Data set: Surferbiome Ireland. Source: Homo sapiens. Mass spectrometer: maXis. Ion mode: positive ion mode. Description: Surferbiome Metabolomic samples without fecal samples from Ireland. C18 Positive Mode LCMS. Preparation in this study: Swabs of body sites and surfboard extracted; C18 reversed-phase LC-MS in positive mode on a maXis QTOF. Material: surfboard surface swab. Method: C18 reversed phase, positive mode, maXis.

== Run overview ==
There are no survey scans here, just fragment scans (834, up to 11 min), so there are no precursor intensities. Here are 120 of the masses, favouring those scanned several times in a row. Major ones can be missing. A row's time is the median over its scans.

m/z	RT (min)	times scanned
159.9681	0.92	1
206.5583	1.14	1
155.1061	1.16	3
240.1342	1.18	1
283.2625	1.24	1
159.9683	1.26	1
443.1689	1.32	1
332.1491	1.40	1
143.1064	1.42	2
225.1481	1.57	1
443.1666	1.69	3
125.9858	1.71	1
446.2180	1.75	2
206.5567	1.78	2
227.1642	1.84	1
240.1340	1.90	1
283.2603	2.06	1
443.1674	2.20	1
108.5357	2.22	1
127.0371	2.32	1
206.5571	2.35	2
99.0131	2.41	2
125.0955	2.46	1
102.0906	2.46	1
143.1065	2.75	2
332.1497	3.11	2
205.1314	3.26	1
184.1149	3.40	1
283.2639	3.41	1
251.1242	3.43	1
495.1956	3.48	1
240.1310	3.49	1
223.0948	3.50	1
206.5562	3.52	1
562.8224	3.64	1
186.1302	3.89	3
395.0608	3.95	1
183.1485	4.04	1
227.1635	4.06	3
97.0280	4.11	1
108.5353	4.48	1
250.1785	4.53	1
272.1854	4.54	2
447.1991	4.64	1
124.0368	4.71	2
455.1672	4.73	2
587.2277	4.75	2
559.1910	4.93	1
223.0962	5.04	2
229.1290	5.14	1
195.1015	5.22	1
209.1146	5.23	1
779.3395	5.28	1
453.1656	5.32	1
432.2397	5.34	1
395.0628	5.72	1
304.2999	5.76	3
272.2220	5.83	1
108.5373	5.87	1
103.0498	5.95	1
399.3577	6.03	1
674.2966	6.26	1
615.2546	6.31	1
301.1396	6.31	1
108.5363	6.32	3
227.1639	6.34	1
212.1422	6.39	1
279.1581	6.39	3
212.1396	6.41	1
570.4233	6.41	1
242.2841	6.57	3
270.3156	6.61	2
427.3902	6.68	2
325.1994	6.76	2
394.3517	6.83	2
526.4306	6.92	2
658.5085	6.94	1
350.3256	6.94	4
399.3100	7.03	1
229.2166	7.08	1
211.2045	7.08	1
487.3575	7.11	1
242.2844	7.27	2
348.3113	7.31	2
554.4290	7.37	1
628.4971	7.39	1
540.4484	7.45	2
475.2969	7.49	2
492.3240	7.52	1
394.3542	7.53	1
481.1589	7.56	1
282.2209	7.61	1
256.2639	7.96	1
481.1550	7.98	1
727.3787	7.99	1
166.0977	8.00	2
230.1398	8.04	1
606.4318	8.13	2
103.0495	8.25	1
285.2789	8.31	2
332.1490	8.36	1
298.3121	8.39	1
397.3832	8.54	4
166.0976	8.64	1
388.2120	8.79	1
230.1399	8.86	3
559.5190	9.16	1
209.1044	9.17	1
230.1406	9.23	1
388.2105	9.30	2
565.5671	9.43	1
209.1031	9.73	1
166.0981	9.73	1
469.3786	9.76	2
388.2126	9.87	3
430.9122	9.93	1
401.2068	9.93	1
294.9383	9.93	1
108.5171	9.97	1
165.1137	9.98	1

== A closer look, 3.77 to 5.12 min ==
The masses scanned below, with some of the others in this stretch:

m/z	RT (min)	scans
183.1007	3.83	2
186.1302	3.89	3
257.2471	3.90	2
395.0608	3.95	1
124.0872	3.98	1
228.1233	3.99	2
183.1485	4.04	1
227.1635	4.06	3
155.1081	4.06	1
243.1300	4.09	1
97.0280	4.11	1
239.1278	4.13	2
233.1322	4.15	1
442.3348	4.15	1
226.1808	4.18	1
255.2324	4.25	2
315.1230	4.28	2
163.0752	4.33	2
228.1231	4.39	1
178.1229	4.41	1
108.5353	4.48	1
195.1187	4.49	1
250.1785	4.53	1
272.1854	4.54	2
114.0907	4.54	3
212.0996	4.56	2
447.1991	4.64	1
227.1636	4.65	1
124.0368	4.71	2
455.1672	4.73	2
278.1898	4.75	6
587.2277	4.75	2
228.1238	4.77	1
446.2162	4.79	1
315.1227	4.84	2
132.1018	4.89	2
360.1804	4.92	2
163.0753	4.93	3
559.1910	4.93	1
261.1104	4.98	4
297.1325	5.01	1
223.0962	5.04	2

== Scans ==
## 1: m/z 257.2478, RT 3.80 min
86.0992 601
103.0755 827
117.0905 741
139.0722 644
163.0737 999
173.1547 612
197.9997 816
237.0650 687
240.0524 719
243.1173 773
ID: Small ions: 173.1547 C10H21O2+. No confident formula. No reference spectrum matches.

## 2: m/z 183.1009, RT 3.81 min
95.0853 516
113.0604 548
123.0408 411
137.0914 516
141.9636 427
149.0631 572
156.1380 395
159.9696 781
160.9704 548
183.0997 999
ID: Small ions: 113.0604 C6H9O2+, 95.0853 C7H11+. No confident formula. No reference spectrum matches.

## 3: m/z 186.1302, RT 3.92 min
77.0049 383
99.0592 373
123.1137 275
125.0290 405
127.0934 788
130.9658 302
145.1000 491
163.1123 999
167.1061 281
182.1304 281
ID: No confident formula. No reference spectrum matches.

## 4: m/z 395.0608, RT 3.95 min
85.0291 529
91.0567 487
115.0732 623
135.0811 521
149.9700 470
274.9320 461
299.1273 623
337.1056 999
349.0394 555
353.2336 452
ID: Small ions: 135.0811 C9H11O+, 85.0291 C4H5O2+. No confident formula. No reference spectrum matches.

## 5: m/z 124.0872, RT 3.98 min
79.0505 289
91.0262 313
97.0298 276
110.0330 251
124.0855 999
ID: Likely formula C6H9N3 ([M+H]+, ion C6H10N3+).

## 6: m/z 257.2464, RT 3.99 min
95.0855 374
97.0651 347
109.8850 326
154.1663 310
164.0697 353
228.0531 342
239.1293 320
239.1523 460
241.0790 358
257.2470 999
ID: Best ion formula, uncertain: C16H33O2+. A better scan would help confirm this. Some main peaks are unassigned, so the spectrum may be mixed.

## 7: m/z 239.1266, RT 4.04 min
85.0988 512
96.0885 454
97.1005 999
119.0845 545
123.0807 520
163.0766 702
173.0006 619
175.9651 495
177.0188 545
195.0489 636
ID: Composition C13H19O4+; not identified further. A better scan would help confirm this. Some main peaks are unassigned, so the spectrum may be mixed.

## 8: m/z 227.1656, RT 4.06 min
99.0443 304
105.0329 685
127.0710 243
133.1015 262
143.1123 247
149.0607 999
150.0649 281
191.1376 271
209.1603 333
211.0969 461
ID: Best ion formula, uncertain: C13H23O3+. A better scan would help confirm this. Some main peaks are unassigned, so the spectrum may be mixed.

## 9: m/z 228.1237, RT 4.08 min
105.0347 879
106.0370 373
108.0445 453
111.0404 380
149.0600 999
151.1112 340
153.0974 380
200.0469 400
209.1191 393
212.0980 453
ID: Best ion formula, uncertain: C11H18NO4+. Some main peaks are unassigned, so the spectrum may be mixed.

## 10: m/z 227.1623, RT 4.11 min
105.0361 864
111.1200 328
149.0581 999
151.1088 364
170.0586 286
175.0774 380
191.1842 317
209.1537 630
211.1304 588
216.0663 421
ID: Precursor loses HCl to 191.1842. No confident formula. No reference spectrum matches.

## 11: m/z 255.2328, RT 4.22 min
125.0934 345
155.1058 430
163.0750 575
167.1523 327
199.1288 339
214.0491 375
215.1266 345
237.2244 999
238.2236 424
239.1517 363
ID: Best ion formula, uncertain: C16H31O2+. This spectrum alone may not be enough to confirm it. Some main peaks are unassigned, so the spectrum may be mixed.

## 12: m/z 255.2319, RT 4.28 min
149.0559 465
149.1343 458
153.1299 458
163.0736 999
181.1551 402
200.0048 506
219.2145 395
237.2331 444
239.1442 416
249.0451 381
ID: Best ion formula, uncertain: C16H31O2+. Some main peaks are unassigned, so the spectrum may be mixed.

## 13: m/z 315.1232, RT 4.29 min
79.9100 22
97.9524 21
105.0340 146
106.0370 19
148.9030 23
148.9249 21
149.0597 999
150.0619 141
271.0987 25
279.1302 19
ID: Likely formula C18H18O5 ([M+H]+, ion C18H19O5+). A better scan would help confirm this. (p = 0.83).
Chance of each structure for C18H18O5 [M+H]+:
  Diethylene glycol dibenzoate, O=C(OCCOCCOC(=O)c1ccccc1)c1ccccc1, p=0.29
  something else, p=0.71
Assigned peaks:
  149.0597: C9H9O2+
  105.0340: C7H5O+

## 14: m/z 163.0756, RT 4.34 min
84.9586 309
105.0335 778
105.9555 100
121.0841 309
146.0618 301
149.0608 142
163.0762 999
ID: Composition C10H11O2+; not identified further. May be an in-source fragment.

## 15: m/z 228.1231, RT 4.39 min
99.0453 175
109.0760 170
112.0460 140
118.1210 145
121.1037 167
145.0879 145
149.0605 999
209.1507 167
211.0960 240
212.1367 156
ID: Best ion formula, uncertain: C11H18NO4+.

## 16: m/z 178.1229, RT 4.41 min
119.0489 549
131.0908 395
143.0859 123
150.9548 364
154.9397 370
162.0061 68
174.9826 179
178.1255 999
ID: Precursor loses H2O + NH3 to 143.0859, C3H9N to 119.0489. No confident formula. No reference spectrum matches.

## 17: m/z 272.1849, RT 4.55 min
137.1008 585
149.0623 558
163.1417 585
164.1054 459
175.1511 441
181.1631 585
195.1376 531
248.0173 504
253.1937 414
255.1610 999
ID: Best ion formula, uncertain: C14H26NO4+. A better scan would help confirm this. Some main peaks are unassigned, so the spectrum may be mixed.

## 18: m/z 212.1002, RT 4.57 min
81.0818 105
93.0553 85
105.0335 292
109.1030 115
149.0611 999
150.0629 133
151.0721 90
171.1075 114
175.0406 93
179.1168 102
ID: Small ions: 93.0553 C3H9O3+. No confident formula. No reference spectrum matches.

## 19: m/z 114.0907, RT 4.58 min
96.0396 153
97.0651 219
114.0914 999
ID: Best ion formula, uncertain: C6H12NO+. Another ion of the same compound would help confirm this. (p = 0.77).
Assigned peaks:
  114.0914: C6H12NO+ (precursor)
  97.0651: C6H9O+ loss of NH3

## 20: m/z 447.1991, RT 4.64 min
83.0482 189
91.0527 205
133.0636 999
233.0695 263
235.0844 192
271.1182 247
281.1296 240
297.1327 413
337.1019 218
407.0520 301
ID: Best ion formula, uncertain: C24H31O8+. A better scan would help confirm this.

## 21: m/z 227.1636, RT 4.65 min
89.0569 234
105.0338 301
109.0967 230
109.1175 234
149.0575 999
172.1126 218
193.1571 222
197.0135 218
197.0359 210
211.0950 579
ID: Best ion formula, uncertain: C13H23O3+. A better scan would help confirm this. Some main peaks are unassigned, so the spectrum may be mixed.

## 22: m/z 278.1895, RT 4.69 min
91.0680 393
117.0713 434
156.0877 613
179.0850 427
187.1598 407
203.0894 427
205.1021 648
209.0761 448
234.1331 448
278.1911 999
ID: Composition C20H24N+; not identified further. A better scan would help confirm this. Some main peaks are unassigned, so the spectrum may be mixed.

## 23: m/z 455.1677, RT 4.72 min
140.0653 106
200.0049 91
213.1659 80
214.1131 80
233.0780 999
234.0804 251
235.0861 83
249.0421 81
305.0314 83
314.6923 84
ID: No confident formula. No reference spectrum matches.

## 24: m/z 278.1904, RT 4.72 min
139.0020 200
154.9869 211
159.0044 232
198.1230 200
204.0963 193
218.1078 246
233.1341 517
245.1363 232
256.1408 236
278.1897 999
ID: Best ion formula, uncertain: C20H24N+.

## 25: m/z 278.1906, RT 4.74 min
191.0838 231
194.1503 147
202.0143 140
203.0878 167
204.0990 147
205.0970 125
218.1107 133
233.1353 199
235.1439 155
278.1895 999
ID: Composition C20H24N+; not identified further. Some main peaks are unassigned, so the spectrum may be mixed.

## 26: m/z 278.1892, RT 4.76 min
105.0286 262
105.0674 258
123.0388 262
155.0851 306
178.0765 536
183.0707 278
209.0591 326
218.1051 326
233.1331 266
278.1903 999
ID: Composition C20H24N+; not identified further. A better scan would help confirm this. Some main peaks are unassigned, so the spectrum may be mixed.

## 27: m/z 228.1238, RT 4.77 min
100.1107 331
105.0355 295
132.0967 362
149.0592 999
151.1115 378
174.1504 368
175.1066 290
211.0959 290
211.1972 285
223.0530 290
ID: Best ion formula, uncertain: C11H18NO4+. Some main peaks are unassigned, so the spectrum may be mixed.

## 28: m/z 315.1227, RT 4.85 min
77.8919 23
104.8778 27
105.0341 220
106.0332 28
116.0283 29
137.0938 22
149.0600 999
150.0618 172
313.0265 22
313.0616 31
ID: [M+H]+ of C18H18O5; a weak lead is Diethylene glycol dibenzoate, O=C(OCCOCCOC(=O)c1ccccc1)c1ccccc1 or something close to it. A better scan would help confirm this. (p = 0.53).
Chance of each structure for C18H18O5 [M+H]+:
  Diethylene glycol dibenzoate, O=C(OCCOCCOC(=O)c1ccccc1)c1ccccc1, p=0.35
  something else, p=0.65
Assigned peaks:
  149.0600: C9H9O2+
  105.0341: C7H5O+

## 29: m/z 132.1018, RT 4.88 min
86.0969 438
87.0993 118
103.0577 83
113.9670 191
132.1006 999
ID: [M+H]+ of C6H13NO2; a weak lead is Leucine, CC(C)CC(N)C(=O)O or something close to it. (p = 0.61). Likely class: Carboxylic acids and derivatives.
Assigned peaks:
  132.1006: C6H14NO2+ (precursor)
  86.0969: C5H12N+ loss of CH2O2

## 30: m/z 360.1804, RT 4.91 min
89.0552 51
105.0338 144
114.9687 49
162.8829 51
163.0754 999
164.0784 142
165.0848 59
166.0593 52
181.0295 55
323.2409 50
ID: Best ion formula, uncertain: C20H26NO5+. A better scan would help confirm this. (p = 0.88).
Assigned peaks:
  163.0754: C10H11O2+
  105.0338: C7H5O+

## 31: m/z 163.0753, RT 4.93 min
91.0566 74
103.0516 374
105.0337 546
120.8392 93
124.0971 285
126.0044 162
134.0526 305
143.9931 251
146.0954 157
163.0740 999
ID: Likely formula C10H10O2 ([M+H]+, ion C10H11O2+).

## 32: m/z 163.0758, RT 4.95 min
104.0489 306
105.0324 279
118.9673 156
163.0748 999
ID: Composition C10H11O2+; not identified further. A better scan would help confirm this.

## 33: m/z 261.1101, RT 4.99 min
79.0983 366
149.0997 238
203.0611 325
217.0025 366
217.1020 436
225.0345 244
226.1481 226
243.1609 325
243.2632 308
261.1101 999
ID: Best ion formula, uncertain: C13H18NaO4+. A better scan would help confirm this. Some main peaks are unassigned, so the spectrum may be mixed.

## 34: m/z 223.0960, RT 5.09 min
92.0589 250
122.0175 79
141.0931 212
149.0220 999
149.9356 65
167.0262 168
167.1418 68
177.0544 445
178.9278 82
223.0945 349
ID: [M+H]+ of C12H14O4; best candidate, uncertain: Diethyl phthalate, CCOC(=O)c1ccccc1C(=O)OCC.

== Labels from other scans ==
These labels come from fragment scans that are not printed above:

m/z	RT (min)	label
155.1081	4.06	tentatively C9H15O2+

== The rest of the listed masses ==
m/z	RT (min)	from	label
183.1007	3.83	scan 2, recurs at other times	unknown (perhaps background, or a peak's tail)
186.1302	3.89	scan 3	unknown
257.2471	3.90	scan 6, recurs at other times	tentatively C16H33O2+ (the spectrum may be mixed) (perhaps background, or a peak's tail)
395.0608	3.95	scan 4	unknown
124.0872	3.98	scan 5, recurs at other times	probably C6H9N3 [M+H]+ (perhaps background, or a peak's tail)
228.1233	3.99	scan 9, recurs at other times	tentatively C11H18NO4+ (the spectrum may be mixed) (perhaps background, or a peak's tail)
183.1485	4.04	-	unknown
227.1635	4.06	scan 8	tentatively C13H23O3+ (the spectrum may be mixed)
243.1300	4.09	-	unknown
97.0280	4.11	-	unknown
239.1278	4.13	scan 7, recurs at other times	probably C13H19O4+ (the spectrum may be mixed) (perhaps background, or a peak's tail)
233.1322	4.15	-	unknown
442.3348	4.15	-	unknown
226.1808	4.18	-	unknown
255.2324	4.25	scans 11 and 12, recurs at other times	tentatively C16H31O2+ (the spectrum may be mixed) (perhaps background, or a peak's tail)
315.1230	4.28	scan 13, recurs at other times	probably C18H18O5 [M+H]+ (perhaps background, or a peak's tail)
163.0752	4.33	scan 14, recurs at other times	probably C10H11O2+ (perhaps background, or a peak's tail)
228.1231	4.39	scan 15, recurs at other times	tentatively C11H18NO4+ (perhaps background, or a peak's tail)
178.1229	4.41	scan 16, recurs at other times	unknown (perhaps background, or a peak's tail)
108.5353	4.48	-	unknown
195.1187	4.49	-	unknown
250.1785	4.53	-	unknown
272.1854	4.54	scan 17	tentatively C14H26NO4+ (the spectrum may be mixed)
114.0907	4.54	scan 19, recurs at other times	tentatively C6H12NO+ (perhaps background, or a peak's tail)
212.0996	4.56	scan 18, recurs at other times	unknown (perhaps background, or a peak's tail)
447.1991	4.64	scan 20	tentatively C24H31O8+
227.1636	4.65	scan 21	tentatively C13H23O3+ (the spectrum may be mixed)
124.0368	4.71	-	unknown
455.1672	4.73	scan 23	unknown
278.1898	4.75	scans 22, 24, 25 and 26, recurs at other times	probably C20H24N+ (the spectrum may be mixed) (perhaps background, or a peak's tail)
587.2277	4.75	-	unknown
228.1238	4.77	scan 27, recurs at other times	tentatively C11H18NO4+ (the spectrum may be mixed) (perhaps background, or a peak's tail)
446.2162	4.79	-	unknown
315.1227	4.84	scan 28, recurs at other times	tentatively Diethylene glycol dibenzoate or an isomer, C18H18O5 [M+H]+, usually a lab contaminant (perhaps background, or a peak's tail)
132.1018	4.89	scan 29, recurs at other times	tentatively Leucine or an isomer, C6H13NO2 [M+H]+ (perhaps background, or a peak's tail)
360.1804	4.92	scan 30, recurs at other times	tentatively C20H26NO5+ (perhaps background, or a peak's tail)
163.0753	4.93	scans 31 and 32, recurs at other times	probably C10H10O2 [M+H]+ (perhaps background, or a peak's tail)
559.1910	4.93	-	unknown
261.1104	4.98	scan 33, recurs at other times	tentatively C13H18NaO4+ (the spectrum may be mixed) (perhaps background, or a peak's tail)
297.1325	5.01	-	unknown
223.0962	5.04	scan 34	tentatively Diethyl phthalate, C12H14O4 [M+H]+, usually a lab contaminant